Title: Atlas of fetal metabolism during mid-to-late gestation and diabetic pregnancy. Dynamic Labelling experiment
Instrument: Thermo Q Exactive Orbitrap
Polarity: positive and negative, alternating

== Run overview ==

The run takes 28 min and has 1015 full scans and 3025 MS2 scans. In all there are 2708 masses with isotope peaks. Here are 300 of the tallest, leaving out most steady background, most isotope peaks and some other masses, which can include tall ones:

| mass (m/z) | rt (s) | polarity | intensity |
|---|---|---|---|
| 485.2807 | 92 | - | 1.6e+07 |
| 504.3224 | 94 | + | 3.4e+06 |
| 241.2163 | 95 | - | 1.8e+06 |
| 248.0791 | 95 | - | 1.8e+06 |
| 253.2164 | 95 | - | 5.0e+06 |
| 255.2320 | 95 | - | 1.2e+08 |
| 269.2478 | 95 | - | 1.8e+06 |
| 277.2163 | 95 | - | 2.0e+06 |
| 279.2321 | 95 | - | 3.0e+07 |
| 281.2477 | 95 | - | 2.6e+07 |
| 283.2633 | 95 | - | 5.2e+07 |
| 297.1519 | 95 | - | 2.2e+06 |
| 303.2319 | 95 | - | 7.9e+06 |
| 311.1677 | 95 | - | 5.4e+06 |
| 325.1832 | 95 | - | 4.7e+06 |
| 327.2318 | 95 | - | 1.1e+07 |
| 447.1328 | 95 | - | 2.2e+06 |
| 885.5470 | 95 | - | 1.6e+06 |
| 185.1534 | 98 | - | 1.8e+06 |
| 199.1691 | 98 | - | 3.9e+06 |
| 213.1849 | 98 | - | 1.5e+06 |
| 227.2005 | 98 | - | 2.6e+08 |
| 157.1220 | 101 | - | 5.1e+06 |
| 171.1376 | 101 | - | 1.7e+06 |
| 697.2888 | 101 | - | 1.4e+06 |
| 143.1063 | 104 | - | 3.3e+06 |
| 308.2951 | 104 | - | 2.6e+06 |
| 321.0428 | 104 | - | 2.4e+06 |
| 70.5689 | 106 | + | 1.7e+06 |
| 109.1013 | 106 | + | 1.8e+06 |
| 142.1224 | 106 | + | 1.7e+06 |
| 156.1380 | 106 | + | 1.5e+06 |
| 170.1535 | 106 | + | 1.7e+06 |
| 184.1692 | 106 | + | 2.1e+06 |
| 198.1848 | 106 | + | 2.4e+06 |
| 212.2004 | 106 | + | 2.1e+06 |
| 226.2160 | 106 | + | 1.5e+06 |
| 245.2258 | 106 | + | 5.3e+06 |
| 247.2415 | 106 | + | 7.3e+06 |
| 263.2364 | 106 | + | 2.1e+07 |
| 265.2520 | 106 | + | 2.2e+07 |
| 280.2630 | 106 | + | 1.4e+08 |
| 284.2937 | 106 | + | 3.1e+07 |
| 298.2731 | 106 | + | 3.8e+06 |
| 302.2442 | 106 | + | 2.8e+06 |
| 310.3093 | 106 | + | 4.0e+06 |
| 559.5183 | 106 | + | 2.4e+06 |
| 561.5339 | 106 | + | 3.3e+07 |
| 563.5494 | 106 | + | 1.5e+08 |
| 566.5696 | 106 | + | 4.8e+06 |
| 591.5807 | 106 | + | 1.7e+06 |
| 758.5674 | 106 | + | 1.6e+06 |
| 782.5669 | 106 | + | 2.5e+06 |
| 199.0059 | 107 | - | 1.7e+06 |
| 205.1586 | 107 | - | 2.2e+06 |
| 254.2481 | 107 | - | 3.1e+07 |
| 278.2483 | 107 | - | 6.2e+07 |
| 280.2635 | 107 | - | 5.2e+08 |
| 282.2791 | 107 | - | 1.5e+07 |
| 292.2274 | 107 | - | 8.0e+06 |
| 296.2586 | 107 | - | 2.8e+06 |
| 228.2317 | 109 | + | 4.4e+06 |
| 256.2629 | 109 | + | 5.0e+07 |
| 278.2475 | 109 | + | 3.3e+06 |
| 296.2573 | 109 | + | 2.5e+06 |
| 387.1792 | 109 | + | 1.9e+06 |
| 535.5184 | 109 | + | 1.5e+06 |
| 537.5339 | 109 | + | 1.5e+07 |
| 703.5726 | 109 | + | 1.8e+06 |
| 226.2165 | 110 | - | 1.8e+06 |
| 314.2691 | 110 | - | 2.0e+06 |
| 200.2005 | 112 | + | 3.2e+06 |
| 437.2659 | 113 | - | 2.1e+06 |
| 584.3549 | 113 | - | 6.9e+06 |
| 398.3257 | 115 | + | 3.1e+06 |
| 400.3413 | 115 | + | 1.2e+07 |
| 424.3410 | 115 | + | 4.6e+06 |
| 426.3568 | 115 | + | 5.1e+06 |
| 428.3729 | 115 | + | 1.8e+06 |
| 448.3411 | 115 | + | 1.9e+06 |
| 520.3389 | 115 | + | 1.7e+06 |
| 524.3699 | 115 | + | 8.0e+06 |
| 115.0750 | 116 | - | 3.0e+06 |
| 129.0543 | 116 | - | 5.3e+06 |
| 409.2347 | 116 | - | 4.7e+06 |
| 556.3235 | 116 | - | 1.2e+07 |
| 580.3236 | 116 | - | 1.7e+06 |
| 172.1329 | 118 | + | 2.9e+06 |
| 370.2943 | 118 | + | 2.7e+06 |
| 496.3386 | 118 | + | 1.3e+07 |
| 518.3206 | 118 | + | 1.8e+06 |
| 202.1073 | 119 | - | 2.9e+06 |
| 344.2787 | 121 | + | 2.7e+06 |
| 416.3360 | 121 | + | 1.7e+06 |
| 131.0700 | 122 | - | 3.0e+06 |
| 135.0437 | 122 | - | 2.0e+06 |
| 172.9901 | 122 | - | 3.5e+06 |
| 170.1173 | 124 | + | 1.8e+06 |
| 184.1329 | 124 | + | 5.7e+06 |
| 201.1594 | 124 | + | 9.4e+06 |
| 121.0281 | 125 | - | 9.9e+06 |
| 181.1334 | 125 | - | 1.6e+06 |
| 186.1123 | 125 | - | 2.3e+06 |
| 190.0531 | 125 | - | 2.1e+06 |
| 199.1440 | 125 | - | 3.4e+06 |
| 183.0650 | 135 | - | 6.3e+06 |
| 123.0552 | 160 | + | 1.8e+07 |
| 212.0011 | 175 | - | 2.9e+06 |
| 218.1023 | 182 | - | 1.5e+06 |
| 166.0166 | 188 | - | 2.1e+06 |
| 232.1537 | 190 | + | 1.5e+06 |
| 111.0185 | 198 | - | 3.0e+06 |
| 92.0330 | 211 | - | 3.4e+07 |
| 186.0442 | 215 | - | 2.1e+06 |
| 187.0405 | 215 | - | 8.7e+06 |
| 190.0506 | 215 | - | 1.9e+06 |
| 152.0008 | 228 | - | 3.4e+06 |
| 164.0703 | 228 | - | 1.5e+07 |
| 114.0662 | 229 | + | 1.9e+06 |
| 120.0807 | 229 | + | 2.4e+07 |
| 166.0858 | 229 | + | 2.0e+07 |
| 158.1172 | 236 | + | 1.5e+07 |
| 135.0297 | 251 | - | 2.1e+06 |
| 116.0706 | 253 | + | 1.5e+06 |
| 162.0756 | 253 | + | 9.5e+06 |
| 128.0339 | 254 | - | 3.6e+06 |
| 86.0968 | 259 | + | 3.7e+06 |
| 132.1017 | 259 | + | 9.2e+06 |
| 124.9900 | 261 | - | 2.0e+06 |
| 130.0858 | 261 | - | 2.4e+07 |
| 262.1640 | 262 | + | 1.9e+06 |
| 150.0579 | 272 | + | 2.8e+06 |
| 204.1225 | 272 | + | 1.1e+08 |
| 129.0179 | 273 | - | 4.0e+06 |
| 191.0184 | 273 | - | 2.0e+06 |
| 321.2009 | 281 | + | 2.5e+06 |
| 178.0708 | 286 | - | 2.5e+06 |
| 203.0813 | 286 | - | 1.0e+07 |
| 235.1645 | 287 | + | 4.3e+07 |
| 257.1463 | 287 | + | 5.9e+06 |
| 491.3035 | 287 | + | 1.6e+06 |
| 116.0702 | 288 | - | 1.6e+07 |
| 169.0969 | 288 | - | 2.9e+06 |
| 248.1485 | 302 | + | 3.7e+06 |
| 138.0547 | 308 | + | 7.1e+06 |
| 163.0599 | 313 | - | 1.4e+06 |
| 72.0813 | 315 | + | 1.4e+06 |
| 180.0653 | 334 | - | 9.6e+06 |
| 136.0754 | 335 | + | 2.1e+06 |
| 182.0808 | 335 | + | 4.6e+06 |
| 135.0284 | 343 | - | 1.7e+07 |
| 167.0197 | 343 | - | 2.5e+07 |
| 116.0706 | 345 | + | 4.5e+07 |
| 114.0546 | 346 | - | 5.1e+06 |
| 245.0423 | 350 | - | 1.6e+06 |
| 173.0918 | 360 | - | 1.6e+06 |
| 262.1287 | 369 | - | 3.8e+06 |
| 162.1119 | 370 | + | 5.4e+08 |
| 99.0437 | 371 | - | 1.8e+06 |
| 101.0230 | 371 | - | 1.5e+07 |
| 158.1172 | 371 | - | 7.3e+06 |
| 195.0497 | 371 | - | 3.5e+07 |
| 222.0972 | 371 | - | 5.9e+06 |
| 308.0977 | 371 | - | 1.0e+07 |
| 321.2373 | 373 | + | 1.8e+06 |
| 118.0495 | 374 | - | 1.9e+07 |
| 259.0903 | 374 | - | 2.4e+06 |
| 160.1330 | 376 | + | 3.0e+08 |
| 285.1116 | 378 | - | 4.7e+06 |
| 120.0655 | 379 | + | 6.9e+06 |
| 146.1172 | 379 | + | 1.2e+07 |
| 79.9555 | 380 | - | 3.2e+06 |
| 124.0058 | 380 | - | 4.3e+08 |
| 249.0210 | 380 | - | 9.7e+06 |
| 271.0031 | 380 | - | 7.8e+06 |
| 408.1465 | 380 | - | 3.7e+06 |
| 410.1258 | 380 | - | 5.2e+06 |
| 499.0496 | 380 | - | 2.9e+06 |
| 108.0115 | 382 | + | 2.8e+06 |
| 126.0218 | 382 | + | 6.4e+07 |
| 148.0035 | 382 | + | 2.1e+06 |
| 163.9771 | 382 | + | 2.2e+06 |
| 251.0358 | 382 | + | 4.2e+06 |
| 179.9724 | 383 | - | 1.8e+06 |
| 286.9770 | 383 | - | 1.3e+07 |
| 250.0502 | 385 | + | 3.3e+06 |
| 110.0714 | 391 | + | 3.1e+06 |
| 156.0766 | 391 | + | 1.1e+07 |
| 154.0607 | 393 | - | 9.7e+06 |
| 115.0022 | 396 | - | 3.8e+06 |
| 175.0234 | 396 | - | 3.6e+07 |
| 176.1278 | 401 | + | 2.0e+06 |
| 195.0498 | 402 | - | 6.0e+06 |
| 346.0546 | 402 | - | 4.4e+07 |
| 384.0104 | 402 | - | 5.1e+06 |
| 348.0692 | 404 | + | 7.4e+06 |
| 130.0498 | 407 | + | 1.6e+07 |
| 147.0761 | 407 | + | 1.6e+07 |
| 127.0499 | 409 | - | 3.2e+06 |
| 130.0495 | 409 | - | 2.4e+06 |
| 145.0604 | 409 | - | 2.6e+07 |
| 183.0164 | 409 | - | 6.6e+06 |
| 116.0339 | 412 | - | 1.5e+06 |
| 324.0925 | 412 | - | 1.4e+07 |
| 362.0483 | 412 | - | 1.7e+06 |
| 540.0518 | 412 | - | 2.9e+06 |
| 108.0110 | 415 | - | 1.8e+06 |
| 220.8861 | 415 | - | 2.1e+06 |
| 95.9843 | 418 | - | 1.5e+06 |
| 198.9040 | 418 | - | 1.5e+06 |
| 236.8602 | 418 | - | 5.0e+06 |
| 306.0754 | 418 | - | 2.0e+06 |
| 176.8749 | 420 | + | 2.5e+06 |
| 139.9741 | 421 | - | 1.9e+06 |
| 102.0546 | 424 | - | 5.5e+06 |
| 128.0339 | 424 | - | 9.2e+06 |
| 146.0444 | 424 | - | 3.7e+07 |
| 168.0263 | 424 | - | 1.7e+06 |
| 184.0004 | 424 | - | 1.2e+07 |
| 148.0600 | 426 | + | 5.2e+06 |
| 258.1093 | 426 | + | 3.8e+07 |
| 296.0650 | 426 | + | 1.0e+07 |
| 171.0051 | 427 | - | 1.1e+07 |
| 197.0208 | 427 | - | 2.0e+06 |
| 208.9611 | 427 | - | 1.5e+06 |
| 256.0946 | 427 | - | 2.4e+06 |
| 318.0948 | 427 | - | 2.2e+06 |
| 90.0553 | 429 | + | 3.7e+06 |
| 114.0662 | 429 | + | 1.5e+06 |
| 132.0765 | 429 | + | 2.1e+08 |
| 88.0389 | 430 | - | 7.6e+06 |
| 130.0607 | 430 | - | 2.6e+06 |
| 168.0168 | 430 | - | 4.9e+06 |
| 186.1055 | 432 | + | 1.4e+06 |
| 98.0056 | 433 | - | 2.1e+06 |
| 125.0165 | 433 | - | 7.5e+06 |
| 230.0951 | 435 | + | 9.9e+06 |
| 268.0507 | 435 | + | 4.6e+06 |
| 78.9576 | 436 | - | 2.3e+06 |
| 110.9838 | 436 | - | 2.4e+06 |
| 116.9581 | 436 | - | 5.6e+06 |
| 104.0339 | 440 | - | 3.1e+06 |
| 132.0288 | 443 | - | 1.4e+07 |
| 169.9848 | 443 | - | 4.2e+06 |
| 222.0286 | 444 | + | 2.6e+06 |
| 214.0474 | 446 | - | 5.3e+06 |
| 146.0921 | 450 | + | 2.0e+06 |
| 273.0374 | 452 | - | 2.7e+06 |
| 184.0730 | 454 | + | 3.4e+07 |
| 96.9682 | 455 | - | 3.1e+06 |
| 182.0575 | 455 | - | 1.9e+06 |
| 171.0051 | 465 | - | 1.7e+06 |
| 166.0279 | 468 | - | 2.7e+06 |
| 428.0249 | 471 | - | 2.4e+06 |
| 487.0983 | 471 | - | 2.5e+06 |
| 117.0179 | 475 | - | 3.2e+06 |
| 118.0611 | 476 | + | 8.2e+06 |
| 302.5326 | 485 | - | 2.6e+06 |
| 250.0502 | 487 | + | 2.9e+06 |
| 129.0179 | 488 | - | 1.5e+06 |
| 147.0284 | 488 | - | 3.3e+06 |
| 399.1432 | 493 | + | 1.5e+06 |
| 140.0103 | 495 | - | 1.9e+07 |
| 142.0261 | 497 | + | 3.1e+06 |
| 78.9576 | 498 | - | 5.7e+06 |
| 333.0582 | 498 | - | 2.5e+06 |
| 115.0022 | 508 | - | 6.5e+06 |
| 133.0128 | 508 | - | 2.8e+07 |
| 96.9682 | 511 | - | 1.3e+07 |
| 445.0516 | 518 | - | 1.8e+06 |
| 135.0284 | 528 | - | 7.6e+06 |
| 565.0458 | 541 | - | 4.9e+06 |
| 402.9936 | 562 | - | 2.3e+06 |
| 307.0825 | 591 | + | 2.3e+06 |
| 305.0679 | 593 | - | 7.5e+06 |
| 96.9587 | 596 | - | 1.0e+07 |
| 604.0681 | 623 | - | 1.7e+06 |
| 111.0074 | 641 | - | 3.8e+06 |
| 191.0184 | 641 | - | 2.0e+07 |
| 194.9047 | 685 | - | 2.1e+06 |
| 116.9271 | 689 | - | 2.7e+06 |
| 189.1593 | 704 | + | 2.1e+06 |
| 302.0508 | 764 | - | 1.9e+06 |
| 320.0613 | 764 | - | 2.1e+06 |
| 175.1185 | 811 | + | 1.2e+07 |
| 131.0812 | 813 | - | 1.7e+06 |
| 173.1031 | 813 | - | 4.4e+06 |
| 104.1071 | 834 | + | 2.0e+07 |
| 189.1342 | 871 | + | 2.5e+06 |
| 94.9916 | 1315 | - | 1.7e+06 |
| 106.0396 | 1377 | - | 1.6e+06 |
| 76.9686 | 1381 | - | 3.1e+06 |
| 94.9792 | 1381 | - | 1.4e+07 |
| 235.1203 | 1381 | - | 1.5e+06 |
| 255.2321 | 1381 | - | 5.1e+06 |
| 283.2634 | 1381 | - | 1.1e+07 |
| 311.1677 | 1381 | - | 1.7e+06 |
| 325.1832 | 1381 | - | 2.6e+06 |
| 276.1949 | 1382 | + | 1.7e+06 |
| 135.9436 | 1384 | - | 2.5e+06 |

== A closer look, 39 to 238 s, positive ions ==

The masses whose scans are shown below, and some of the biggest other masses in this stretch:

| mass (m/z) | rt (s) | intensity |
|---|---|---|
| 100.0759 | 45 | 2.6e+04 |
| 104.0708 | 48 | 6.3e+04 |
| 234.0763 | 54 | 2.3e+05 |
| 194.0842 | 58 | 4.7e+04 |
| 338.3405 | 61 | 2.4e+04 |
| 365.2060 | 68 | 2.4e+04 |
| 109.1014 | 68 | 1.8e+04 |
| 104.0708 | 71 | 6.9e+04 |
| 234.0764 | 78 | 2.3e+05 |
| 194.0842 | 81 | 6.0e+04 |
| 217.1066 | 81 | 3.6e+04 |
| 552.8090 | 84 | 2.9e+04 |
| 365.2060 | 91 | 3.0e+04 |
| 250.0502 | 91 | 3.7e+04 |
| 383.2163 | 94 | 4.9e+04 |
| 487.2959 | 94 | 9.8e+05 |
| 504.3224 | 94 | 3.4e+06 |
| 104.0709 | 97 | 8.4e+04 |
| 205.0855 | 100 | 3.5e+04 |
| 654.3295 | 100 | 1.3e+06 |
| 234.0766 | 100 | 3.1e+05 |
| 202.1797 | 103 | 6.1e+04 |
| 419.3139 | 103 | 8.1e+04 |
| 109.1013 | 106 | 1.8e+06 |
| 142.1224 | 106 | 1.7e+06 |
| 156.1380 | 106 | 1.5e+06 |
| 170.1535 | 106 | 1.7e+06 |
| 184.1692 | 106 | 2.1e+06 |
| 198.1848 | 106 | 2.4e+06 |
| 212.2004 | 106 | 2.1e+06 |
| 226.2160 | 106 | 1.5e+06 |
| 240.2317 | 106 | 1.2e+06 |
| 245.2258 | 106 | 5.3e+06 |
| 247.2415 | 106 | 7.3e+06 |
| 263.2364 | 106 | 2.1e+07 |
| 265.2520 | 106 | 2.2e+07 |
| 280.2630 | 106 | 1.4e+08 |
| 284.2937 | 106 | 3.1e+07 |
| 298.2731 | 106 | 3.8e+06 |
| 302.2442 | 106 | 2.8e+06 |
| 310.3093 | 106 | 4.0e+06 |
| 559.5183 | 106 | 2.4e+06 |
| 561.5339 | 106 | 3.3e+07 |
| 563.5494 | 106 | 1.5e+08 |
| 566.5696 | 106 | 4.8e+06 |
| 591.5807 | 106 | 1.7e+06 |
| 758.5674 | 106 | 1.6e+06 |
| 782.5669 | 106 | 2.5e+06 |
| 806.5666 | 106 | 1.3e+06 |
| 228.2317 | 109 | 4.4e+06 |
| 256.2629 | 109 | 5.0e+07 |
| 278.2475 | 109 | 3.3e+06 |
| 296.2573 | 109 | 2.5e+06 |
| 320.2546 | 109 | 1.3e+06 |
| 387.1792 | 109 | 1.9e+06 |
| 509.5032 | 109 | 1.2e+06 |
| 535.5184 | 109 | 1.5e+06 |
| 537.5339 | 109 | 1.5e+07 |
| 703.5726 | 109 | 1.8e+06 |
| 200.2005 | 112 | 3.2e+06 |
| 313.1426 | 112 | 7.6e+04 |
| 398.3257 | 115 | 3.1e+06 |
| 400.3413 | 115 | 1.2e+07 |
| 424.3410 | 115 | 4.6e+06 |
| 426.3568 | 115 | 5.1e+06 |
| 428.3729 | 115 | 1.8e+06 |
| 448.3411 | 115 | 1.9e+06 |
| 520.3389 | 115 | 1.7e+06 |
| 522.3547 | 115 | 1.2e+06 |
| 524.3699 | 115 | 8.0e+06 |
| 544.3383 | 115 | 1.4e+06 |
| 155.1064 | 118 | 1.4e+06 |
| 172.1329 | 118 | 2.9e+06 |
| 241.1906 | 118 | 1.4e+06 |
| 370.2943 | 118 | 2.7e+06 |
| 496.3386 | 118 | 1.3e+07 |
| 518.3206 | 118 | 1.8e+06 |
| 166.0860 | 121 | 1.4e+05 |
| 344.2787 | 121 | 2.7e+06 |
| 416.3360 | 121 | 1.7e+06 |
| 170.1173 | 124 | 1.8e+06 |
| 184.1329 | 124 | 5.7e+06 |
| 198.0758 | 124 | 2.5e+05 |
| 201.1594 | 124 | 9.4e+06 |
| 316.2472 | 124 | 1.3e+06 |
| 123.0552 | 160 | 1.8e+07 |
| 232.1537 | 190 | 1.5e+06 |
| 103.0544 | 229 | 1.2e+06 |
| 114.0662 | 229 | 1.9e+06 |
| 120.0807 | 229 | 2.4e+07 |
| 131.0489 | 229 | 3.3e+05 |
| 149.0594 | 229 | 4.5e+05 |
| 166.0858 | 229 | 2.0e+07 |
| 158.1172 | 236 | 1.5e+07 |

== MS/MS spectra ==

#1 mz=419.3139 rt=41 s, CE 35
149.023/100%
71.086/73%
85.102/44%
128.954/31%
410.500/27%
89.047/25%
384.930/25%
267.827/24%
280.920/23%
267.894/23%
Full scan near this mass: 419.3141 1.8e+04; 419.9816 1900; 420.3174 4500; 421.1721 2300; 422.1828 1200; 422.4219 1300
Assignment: Tentatively Maxacalcitol, C=C1C(=CC=C2CCCC3(C)C2CCC3C(C)OCCC(C)(C)O)CC(O)CC1O or a related isomer (C26H42O4, [M+H]+). Much of the strong signal is not assigned to this ion.

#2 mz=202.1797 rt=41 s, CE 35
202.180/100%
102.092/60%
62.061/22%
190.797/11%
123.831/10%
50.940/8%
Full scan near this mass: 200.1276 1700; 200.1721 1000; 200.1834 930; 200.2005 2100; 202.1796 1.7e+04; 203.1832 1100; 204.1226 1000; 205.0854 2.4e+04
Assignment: Likely 4-Hydroxy-1-(2-hydroxyethyl)-2,2,6,6-tetramethylpiperidine, CC1(C)CC(O)CC(C)(C)N1CCO (C11H23NO2, [M+H]+).
Peak assignments:
  62.061 C2H8NO+
  102.092 C5H12NO+
  202.180 C11H24NO2+ (precursor)
Structure candidates for C11H23NO2 [M+H]+, most likely first:
  4-Hydroxy-1-(2-hydroxyethyl)-2,2,6,6-tetramethylpiperidine, CC1(C)CC(O)CC(C)(C)N1CCO: 0.77
  1-(methoxymethyl)-2,2,6,6-tetramethylpiperidin-4-ol, COCN1C(C)(C)CC(O)CC1(C)C: 0.04
  none of these: 0.19

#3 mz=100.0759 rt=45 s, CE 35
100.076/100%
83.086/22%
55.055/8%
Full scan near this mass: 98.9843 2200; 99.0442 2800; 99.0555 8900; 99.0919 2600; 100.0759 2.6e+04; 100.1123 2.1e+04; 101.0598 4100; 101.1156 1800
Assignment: The ion is C5H10NO+.

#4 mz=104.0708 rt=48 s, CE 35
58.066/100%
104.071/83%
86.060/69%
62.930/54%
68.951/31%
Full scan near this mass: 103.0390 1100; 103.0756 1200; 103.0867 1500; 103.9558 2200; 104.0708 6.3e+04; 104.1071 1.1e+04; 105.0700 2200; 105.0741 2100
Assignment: Best ion formula, uncertain: C4H10NO2+.
Peak assignments:
  58.066 C3H8N+
  86.060 C4H8NO+
  104.071 C4H10NO2+ (precursor)

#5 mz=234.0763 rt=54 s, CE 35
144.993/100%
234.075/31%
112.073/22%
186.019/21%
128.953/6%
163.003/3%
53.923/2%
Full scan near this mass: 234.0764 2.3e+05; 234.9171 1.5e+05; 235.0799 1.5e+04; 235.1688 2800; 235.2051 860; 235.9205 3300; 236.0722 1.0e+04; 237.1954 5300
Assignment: [M+Na]+ of C7H17NO4S; best candidate, uncertain: C[N+](C)(CCO)CCCS(=O)(=O)[O-]. Likely class: Organic sulfonic acids and derivatives.
Peak assignments:
  112.073 C4H11NNaO+
  144.993 C3H6NaO3S+
  234.075 C7H17NNaO4S+ (precursor)
Structure candidates for C7H17NO4S [M+Na]+, most likely first:
  C[N+](C)(CCO)CCCS(=O)(=O)[O-]: 0.53
  none of these: 0.47

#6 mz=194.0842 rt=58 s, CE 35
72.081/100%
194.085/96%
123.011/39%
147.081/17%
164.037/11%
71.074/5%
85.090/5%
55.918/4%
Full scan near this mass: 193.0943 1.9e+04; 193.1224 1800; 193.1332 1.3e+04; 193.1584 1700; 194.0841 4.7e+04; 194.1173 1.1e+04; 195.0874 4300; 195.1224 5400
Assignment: Best ion formula, uncertain: C7H16NO3S+.
Peak assignments:
  72.081 C4H10N+
  123.011 C3H7O3S+
  164.037 C5H10NO3S+
  194.085 C7H16NO3S+ (precursor)

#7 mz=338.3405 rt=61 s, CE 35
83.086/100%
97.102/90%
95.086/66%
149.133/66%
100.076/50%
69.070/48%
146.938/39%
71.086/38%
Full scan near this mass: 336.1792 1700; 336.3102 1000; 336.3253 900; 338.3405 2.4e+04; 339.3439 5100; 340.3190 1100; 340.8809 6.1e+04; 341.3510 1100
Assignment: Tentatively the lipid FA 22:1 amide (C22H43NO, [M+H]+).
Peak assignments:
  69.070 C5H9+
  71.086 C5H11+
  83.086 C6H11+
  95.086 C7H11+
  97.102 C7H13+
  100.076 C5H10NO+
  149.133 C11H17+

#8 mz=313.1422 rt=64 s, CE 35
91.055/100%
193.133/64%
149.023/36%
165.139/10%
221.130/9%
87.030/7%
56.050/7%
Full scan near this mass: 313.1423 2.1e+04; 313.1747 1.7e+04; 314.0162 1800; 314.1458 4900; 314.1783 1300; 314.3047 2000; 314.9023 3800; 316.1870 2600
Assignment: Tentatively Benzyl butyl phthalate, CCCCOC(=O)c1ccccc1C(=O)OCc1ccccc1 or a related isomer (C19H20O4, [M+H]+). Likely class: Benzene and substituted derivatives. This scan alone may not settle the call.
Peak assignments:
  91.055 C7H7+
  149.023 C8H5O3+

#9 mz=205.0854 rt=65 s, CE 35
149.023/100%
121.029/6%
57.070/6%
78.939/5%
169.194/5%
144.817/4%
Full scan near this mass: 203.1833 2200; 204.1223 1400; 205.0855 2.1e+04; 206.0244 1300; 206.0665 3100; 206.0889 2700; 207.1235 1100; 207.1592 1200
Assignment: Likely Monobutyl phthalate, CCCCOC(=O)c1ccccc1C(=O)O or a close isomer (C12H14O4, [M+H-H2O]+). Likely class: Benzene and substituted derivatives.
Peak assignments:
  57.070 C4H9+
  121.029 C7H5O2+
  149.023 C8H5O3+
Structure candidates for C12H14O4 [M+H-H2O]+, most likely first:
  Monobutyl phthalate, CCCCOC(=O)c1ccccc1C(=O)O: 0.41
  none of these: 0.59

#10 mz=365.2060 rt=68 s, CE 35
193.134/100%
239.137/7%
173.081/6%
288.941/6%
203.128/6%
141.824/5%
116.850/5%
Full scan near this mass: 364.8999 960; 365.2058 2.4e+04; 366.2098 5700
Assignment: Candidate ion formulas, none certain: C19H29N2O5+ 0.34.

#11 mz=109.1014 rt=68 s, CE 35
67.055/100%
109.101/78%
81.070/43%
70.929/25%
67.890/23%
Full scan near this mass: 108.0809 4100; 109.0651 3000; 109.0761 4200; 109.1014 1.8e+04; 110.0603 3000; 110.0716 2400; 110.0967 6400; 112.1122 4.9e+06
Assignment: Best ion formula, uncertain: C8H13+.
Peak assignments:
  67.055 C5H7+
  81.070 C6H9+
  109.101 C8H13+ (precursor)

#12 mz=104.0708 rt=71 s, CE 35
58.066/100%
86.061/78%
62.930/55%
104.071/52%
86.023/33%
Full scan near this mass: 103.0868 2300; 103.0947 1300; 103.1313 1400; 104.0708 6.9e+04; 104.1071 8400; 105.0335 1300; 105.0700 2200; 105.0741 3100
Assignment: Ion C4H10NO2+, likely [M+H]+ of C4H9NO2; structure open. This scan alone may not settle the call.
Peak assignments:
  58.066 C3H8N+
  86.061 C4H8NO+
  104.071 C4H10NO2+ (precursor)
Structure candidates for C4H9NO2 [M+H]+, most likely first:
  3-aminoisobutanoic acid, CC(CN)C(=O)O: 0.29
  none of these: 0.71

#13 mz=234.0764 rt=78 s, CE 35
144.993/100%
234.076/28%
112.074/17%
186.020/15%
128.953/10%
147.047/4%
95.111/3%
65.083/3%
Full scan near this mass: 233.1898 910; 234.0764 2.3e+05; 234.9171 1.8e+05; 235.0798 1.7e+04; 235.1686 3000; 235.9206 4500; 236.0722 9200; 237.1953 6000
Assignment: [M+Na]+ of C7H17NO4S; best candidate, uncertain: C[N+](C)(CCO)CCCS(=O)(=O)[O-]. Likely class: Organic sulfonic acids and derivatives.
Peak assignments:
  112.074 C4H11NNaO+
  144.993 C3H6NaO3S+
  234.076 C7H17NNaO4S+ (precursor)
Structure candidates for C7H17NO4S [M+Na]+, most likely first:
  C[N+](C)(CCO)CCCS(=O)(=O)[O-]: 0.52
  none of these: 0.48

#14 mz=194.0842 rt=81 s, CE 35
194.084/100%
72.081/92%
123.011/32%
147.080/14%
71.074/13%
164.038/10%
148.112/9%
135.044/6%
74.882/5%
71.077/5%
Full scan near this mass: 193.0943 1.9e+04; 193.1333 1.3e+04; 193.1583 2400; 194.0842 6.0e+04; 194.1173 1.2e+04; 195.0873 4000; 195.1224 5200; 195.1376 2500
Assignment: Best ion formula, uncertain: C7H16NO3S+.
Peak assignments:
  72.081 C4H10N+
  123.011 C3H7O3S+
  164.038 C5H10NO3S+
  194.084 C7H16NO3S+ (precursor)

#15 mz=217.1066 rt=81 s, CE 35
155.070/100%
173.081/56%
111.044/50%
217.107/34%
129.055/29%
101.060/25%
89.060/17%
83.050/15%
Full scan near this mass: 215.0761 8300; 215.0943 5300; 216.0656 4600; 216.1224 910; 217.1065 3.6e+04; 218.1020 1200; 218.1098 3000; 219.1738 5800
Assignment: Ion C10H17O5+, likely [M+H]+ of C10H16O5; structure open.
Peak assignments:
  83.050 C5H7O+
  89.060 C4H9O2+
  101.060 C5H9O2+
  111.044 C6H7O2+
  129.055 C6H9O3+
  155.070 C8H11O3+
  173.081 C8H13O4+
  217.107 C10H17O5+ (precursor)

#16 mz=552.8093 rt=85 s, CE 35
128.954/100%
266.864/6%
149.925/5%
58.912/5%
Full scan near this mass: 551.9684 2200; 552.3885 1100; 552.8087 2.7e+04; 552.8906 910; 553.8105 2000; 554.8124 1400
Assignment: Reads as inorganic or metal-containing ion.

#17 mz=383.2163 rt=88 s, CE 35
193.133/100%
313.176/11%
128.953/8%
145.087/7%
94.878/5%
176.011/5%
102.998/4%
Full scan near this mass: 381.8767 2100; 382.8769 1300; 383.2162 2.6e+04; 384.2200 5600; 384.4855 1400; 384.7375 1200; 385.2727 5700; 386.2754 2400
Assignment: Candidate ion formulas, none certain: C19H31N2O6+ 0.54. If right, neutral C19H30N2O6, [M+H]+. Under C19H31N2O6+: assigned product ions: 313.176 C15H25N2O5+, 193.133 C11H17N2O+, 145.087 C7H13O3+.

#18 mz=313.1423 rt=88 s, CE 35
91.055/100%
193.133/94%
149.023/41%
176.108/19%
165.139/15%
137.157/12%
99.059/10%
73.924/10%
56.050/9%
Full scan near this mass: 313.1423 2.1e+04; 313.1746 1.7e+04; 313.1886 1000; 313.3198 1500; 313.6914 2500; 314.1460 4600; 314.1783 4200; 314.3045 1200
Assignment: Likely Benzyl butyl phthalate, CCCCOC(=O)c1ccccc1C(=O)OCc1ccccc1 or a close isomer (C19H20O4, [M+H]+). Likely class: Benzene and substituted derivatives. The spectrum may be mixed.
Peak assignments:
  91.055 C7H7+
  149.023 C8H5O3+
Structure candidates for C19H20O4 [M+H]+, most likely first:
  Benzyl butyl phthalate, CCCCOC(=O)c1ccccc1C(=O)OCc1ccccc1: 0.36
  1-O-benzyl 2-O-(2-methylpropyl) benzene-1,2-dicarboxylate, CC(C)COC(=O)c1ccccc1C(=O)OCc1ccccc1: 0.03
  none of these: 0.61

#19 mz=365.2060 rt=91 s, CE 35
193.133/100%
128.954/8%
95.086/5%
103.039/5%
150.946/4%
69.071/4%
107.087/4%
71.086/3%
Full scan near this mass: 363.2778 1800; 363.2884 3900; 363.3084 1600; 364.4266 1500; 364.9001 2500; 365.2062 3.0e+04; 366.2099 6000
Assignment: Candidate ion formulas, none certain: C19H29N2O5+ 0.82. If right, neutral C19H28N2O5, [M+H]+. Under C19H29N2O5+: assigned ions: 193.133 C11H17N2O+, 103.039 C4H7O3+, 95.086 C7H11+.

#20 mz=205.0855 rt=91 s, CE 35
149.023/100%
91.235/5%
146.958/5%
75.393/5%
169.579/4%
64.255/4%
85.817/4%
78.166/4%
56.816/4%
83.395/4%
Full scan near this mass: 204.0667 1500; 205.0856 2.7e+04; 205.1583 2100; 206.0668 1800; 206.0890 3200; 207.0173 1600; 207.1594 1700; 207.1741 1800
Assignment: The ion is C12H13O3+. Likely class: Benzene and substituted derivatives. This scan alone may not settle the call.
Peak assignments:
  149.023 C8H5O3+
Structure candidates for C12H14O4 [M+H-H2O]+, most likely first:
  Monobutyl phthalate, CCCCOC(=O)c1ccccc1C(=O)O: 0.25
  none of these: 0.75

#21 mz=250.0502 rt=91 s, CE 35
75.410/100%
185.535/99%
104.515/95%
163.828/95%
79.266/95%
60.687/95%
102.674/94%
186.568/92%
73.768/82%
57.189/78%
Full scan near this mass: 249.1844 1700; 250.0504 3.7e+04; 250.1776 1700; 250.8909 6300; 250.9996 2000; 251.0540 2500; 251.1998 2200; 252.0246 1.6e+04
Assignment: The ion is C7H17KNO4S+. Another ion of the same compound would help confirm this. Much of the strong signal is not assigned to this ion.

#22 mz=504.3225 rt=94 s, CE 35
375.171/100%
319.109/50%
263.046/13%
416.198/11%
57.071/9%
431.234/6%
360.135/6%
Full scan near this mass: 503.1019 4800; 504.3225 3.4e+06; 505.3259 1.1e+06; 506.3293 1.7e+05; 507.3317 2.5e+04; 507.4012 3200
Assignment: [M+NH4]+ of C29H43O4P; best candidate, uncertain: CC(C)(C)c1cc2c(c(C(C)(C)C)c1)OP(=O)(O)Oc1c(cc(C(C)(C)C)cc1C(C)(C)C)C2.
Peak assignments:
  57.071 C4H9+
  263.046 C13H12O4P+
  319.109 C17H20O4P+
  375.171 C21H28O4P+
  431.234 C25H36O4P+
Structure candidates for C29H43O4P [M+NH4]+, most likely first:
  CC(C)(C)c1cc2c(c(C(C)(C)C)c1)OP(=O)(O)Oc1c(cc(C(C)(C)C)cc1C(C)(C)C)C2: 0.60
  none of these: 0.40

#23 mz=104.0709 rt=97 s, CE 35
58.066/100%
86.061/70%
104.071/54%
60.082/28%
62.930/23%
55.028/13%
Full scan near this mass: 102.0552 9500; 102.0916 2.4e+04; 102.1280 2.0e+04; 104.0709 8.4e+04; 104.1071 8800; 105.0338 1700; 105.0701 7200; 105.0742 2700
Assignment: Ion C4H10NO2+, likely [M+H]+ of C4H9NO2; structure open. This scan alone may not settle the call.
Peak assignments:
  58.066 C3H8N+
  60.082 C3H10N+
  86.061 C4H8NO+
  104.071 C4H10NO2+ (precursor)
Structure candidates for C4H9NO2 [M+H]+, most likely first:
  3-aminoisobutanoic acid, CC(CN)C(=O)O: 0.42
  none of these: 0.58

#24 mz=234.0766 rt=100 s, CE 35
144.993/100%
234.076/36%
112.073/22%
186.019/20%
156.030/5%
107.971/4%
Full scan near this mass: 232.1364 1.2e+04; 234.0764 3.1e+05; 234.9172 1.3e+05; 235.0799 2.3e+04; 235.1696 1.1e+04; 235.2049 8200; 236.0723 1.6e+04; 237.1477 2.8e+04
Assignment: Best ion formula, uncertain: C7H17NNaO4S+.
Peak assignments:
  112.073 C4H11NNaO+
  144.993 C3H6NaO3S+
  234.076 C7H17NNaO4S+ (precursor)
Structure candidates for C7H17NO4S [M+Na]+, most likely first:
  C[N+](C)(CCO)CCCS(=O)(=O)[O-]: 0.19
  none of these: 0.81

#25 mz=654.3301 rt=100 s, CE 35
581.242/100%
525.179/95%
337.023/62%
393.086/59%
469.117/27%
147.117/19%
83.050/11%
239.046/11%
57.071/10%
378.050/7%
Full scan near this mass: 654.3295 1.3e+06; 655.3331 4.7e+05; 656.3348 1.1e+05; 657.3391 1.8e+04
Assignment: Likely CC(C)(C)c1ccc(OP2(=O)OCC3(CO2)COP(=O)(Oc2ccc(C(C)(C)C)cc2C(C)(C)C)OC3)c(C(C)(C)C)c1 (C33H50O8P2, [M+NH4]+). Likely class: Organic phosphoric acids and derivatives.
Peak assignments:
  57.071 C4H9+ from *C(C)(C)C
  83.050 C5H7O+
  147.117 C11H15+
  239.046 C11H12O4P+
  337.023 C11H15O8P2+
  378.050 C13H18NO8P2+
  393.086 C15H23O8P2+
  469.117 C21H27O8P2+
  525.179 C25H35O8P2+
  581.242 C29H43O8P2+
Structure candidates for C33H50O8P2 [M+NH4]+, most likely first:
  CC(C)(C)c1ccc(OP2(=O)OCC3(CO2)COP(=O)(Oc2ccc(C(C)(C)C)cc2C(C)(C)C)OC3)c(C(C)(C)C)c1: 0.72
  none of these: 0.28

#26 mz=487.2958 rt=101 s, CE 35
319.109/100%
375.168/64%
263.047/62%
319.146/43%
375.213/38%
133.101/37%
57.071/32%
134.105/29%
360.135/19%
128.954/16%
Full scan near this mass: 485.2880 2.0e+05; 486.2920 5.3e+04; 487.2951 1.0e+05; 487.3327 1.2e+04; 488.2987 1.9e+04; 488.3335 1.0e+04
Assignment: Comes out with scan 22, and the two masses fit one molecule, C29H43O4P, as [M+NH4]+ there and [M+H]+ here. So this ion is probably C29H44O4P+.
Peak assignments:
  57.071 C4H9+
  133.101 C10H13+
  263.047 C13H12O4P+
  319.109 C17H20O4P+
  319.146 C18H24O3P+
Structure candidates for C29H43O4P [M+H]+, most likely first:
  CC(C)(C)c1cc2c(c(C(C)(C)C)c1)OP(=O)(O)Oc1c(cc(C(C)(C)C)cc1C(C)(C)C)C2: 0.48
  none of these: 0.52

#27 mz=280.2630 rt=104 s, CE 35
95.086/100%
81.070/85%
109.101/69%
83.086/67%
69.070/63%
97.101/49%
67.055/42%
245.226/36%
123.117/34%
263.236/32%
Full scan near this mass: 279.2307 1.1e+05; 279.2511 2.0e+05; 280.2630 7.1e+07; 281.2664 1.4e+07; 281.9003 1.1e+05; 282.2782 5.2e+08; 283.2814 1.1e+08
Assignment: Tentatively the lipid FA 18:2 amide (C18H33NO, [M+H]+).
Peak assignments:
  67.055 C5H7+
  69.070 C5H9+
  81.070 C6H9+
  83.086 C6H11+
  95.086 C7H11+
  97.101 C7H13+
  109.101 C8H13+
  123.117 C9H15+
  245.226 C18H29+
  263.236 C18H31O+

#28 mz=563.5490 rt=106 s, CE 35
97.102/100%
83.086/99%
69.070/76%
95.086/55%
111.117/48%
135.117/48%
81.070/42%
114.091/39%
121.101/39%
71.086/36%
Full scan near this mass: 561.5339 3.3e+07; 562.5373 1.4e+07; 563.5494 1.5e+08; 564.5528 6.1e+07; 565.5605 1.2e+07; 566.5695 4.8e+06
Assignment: The ion is C36H71N2O2+. This scan alone may not settle the call.
Peak assignments:
  69.070 C5H9+
  71.086 C5H11+
  81.070 C6H9+
  83.086 C6H11+
  95.086 C7H11+
  97.102 C7H13+
  111.117 C8H15+
  114.091 C6H12NO+
  121.101 C9H13+
  135.117 C10H15+

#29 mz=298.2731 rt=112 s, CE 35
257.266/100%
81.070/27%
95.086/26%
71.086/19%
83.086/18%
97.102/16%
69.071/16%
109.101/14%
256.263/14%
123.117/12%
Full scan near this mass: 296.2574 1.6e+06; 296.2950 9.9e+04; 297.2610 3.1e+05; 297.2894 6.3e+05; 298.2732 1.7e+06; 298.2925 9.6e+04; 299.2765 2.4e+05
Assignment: Best ion formula, uncertain: C18H36NO2+.
Peak assignments:
  69.071 C5H9+
  71.086 C5H11+
  81.070 C6H9+
  83.086 C6H11+
  95.086 C7H11+
  97.102 C7H13+
  109.101 C8H13+
  123.117 C9H15+
  256.263 C16H34NO+

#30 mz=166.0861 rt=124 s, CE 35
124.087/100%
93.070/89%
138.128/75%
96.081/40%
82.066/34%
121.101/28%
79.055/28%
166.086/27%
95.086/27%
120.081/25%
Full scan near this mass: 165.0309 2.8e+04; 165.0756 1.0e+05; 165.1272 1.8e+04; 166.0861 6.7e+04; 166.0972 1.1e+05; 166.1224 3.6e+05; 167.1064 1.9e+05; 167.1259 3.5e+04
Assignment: The ion is C9H12NO2+. The spectrum may be mixed.
Peak assignments:
  79.055 C6H7+
  82.066 C5H8N+
  93.070 C7H9+
  95.086 C7H11+
  96.081 C6H10N+
  120.081 C8H10N+
  166.086 C9H12NO2+ (precursor)

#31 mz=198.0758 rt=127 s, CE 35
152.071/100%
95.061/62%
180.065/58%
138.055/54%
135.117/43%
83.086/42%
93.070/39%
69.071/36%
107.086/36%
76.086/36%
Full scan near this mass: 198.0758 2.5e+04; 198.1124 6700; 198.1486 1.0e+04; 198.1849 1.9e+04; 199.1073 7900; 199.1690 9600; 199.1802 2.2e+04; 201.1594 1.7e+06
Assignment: Best ion formula, uncertain: C9H12NO4+. The spectrum may be mixed.
Peak assignments:
  83.086 C6H11+
  93.070 C7H9+
  107.086 C8H11+
  138.055 C7H8NO2+
  152.071 C8H10NO2+
  180.065 C9H10NO3+

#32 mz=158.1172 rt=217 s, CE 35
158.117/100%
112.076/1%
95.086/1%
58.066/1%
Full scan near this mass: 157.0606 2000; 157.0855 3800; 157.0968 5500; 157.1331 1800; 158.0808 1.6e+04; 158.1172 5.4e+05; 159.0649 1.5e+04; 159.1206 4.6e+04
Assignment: The ion is C8H16NO2+.
Peak assignments:
  58.066 C3H8N+
  95.086 C7H11+
  112.076 C6H10NO+
  158.117 C8H16NO2+ (precursor)

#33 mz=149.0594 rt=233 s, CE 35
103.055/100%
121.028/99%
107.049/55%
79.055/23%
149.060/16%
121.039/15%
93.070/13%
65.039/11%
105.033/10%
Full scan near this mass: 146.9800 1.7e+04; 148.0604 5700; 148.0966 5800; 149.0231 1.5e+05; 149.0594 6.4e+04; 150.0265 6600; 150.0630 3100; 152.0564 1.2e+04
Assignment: The ion is C9H9O2+.
Peak assignments:
  65.039 C5H5+
  79.055 C6H7+
  93.070 C7H9+
  103.055 C8H7+
  105.033 C7H5O+
  107.049 C7H7O+
  121.028 C7H5O2+
  149.060 C9H9O2+ (precursor)

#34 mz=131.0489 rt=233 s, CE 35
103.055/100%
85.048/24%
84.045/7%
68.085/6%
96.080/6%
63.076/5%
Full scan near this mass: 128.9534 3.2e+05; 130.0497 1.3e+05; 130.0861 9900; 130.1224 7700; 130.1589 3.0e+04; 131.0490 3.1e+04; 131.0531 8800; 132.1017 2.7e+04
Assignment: The ion is C9H7O+. Another ion of the same compound would help confirm this.
Peak assignments:
  103.055 C8H7+

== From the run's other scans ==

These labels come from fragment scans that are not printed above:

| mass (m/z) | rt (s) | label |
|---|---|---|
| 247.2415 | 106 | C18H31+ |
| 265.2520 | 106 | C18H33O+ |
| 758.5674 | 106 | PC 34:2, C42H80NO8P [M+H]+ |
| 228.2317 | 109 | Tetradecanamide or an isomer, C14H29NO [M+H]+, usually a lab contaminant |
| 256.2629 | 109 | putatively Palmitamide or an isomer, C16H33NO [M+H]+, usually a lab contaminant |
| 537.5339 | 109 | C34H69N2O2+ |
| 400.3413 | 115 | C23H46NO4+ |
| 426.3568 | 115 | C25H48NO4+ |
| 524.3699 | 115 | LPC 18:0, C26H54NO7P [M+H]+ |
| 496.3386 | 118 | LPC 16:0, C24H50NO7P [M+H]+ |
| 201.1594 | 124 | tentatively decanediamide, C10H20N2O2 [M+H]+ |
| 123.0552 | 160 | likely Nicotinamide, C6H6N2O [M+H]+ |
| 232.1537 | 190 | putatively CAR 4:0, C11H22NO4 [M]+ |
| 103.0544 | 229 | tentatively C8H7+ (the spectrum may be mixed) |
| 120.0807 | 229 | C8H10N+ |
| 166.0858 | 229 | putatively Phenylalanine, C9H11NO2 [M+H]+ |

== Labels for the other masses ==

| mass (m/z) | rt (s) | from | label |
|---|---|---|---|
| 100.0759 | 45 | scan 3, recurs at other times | probably C5H10NO+ (perhaps background, or a peak's tail) |
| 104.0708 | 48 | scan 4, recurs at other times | tentatively C4H10NO2+ (perhaps background, or a peak's tail) |
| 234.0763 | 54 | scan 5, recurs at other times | tentatively C[N+](C)(CCO)CCCS(=O)(=O)[O-], C7H17NO4S [M+Na]+, usually a lab contaminant (perhaps background, or a peak's tail) |
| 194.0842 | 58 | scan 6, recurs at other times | tentatively C7H16NO3S+ (perhaps background, or a peak's tail) |
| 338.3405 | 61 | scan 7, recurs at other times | tentatively FA 22:1 amide, C22H43NO [M+H]+, usually a lab contaminant (perhaps background, or a peak's tail) |
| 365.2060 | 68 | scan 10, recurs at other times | unknown (perhaps background, or a peak's tail) |
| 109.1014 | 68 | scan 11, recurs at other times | tentatively C8H13+ (perhaps background, or a peak's tail) |
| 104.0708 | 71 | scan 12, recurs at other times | probably C4H9NO2 [M+H]+ (perhaps background, or a peak's tail) |
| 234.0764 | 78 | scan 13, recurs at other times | tentatively C[N+](C)(CCO)CCCS(=O)(=O)[O-], C7H17NO4S [M+Na]+, usually a lab contaminant (perhaps background, or a peak's tail) |
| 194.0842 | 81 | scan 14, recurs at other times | tentatively C7H16NO3S+ (perhaps background, or a peak's tail) |
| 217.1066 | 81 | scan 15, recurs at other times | probably C10H16O5 [M+H]+ (perhaps background, or a peak's tail) |
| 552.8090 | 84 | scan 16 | probably an inorganic or metal-containing ion |
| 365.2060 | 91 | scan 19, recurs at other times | unknown (perhaps background, or a peak's tail) |
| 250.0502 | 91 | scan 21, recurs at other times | probably C7H17KNO4S+ (the spectrum may be mixed) (perhaps background, or a peak's tail) |
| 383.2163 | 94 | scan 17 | unknown |
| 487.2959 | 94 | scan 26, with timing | probably [M+H]+ of the molecule that gives 504.3224 (C29H43O4P), usually a lab contaminant |
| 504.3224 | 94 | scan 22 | tentatively CC(C)(C)c1cc2c(c(C(C)(C)C)c1)OP(=O)(O)Oc1c(cc(C(C)(C)C)cc1C(C)(C)C)C2, C29H43O4P [M+NH4]+, usually a lab contaminant |
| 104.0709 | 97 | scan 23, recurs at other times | probably C4H9NO2 [M+H]+ (perhaps background, or a peak's tail) |
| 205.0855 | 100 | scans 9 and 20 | likely Monobutyl phthalate or an isomer, C12H14O4 [M+H-H2O]+, usually a lab contaminant |
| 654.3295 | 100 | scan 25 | likely CC(C)(C)c1ccc(OP2(=O)OCC3(CO2)COP(=O)(Oc2ccc(C(C)(C)C)cc2C(C)(C)C)OC3)c(C(C)(C)C)c1, C33H50O8P2 [M+NH4]+, usually a lab contaminant |
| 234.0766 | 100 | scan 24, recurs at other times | tentatively C7H17NNaO4S+ (perhaps background, or a peak's tail) |
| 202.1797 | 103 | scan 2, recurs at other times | likely 4-Hydroxy-1-(2-hydroxyethyl)-2,2,6,6-tetramethylpiperidine, C11H23NO2 [M+H]+, usually a lab contaminant (perhaps background, or a peak's tail) |
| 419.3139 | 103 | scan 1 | tentatively Maxacalcitol or an isomer, C26H42O4 [M+H]+ (the spectrum may be mixed) |
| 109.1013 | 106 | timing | probably an in-source fragment of the molecule that gives 280.2630 (tentatively FA 18:2 amide) |
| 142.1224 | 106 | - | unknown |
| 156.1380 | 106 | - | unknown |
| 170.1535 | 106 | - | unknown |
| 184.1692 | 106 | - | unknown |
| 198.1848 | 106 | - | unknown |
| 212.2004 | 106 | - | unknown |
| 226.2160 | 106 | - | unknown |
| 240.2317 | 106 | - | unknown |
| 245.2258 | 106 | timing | probably an in-source fragment of the molecule that gives 280.2630 (tentatively FA 18:2 amide) |
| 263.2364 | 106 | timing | probably [M+H-NH3]+ of the molecule that gives 280.2630 (tentatively FA 18:2 amide) |
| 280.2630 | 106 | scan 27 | tentatively FA 18:2 amide, C18H33NO [M+H]+ |
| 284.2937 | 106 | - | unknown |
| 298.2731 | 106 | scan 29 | tentatively C18H36NO2+, which with 320.2546 fits [M+H]+ of C18H35NO2 |
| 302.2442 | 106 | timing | probably [M+Na]+ of the molecule that gives 280.2630 (tentatively FA 18:2 amide) |
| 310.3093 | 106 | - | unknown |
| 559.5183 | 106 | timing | probably [2M+H]+ of the molecule that gives 280.2630 (tentatively FA 18:2 amide) |
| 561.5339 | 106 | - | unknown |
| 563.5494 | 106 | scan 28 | probably C36H71N2O2+ |
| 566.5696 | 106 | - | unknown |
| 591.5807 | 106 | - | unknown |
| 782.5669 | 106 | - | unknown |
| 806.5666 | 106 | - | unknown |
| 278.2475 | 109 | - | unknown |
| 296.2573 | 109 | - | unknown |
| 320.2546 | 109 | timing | probably [M+Na]+ of the molecule that gives 298.2731 (tentatively C18H35NO2) |
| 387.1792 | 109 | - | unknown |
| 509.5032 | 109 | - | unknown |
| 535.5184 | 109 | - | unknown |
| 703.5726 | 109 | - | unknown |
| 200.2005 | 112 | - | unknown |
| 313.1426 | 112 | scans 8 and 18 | likely Benzyl butyl phthalate or an isomer, C19H20O4 [M+H]+ (the spectrum may be mixed), usually a lab contaminant |
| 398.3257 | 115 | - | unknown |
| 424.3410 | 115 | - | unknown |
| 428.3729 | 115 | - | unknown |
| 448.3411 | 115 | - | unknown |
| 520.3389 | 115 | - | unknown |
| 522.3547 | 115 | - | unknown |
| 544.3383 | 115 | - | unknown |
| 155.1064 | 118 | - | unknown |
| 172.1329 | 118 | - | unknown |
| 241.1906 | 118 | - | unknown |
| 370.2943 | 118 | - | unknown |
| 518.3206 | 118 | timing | probably [M+Na]+ of the molecule that gives 496.3386 (LPC 16:0) |
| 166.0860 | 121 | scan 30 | C9H12NO2+ (the spectrum may be mixed) |
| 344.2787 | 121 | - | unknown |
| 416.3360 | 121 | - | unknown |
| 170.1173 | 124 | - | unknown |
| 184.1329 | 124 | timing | probably [M+H-NH3]+ of the molecule that gives 201.1594 (tentatively decanediamide) |
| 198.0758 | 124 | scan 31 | tentatively C9H12NO4+ (the spectrum may be mixed) |
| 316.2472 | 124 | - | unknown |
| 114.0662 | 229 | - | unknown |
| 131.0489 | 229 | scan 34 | probably C9H7O+ |
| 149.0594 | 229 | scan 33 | C9H9O2+ |
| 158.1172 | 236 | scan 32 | C8H16NO2+ |

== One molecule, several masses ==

- At 94 s, 2 masses probably come from one molecule, tentatively CC(C)(C)c1cc2c(c(C(C)(C)C)c1)OP(=O)(O)Oc1c(cc(C(C)(C)C)cc1C(C)(C)C)C2 (C29H43O4P), usually a lab contaminant: 504.3224 [M+NH4]+ and 487.2959 [M+H]+.
- At 106 s, 6 masses probably come from one molecule, tentatively FA 18:2 amide (C18H33NO): 280.2630 [M+H]+, 302.2442 [M+Na]+, 559.5183 [2M+H]+, 263.2364 [M+H-NH3]+, 109.1013 fragment and 245.2258 fragment.
- At 106 s, 2 masses probably come from one molecule, C18H35NO2: 298.2731 [M+H]+ and 320.2546 [M+Na]+.
- At 118 s, 2 masses probably come from one molecule, LPC 16:0 (C24H50NO7P): 496.3386 [M+H]+ and 518.3206 [M+Na]+.
- At 124 s, 2 masses probably come from one molecule, tentatively decanediamide (C10H20N2O2): 201.1594 [M+H]+ and 184.1329 [M+H-NH3]+.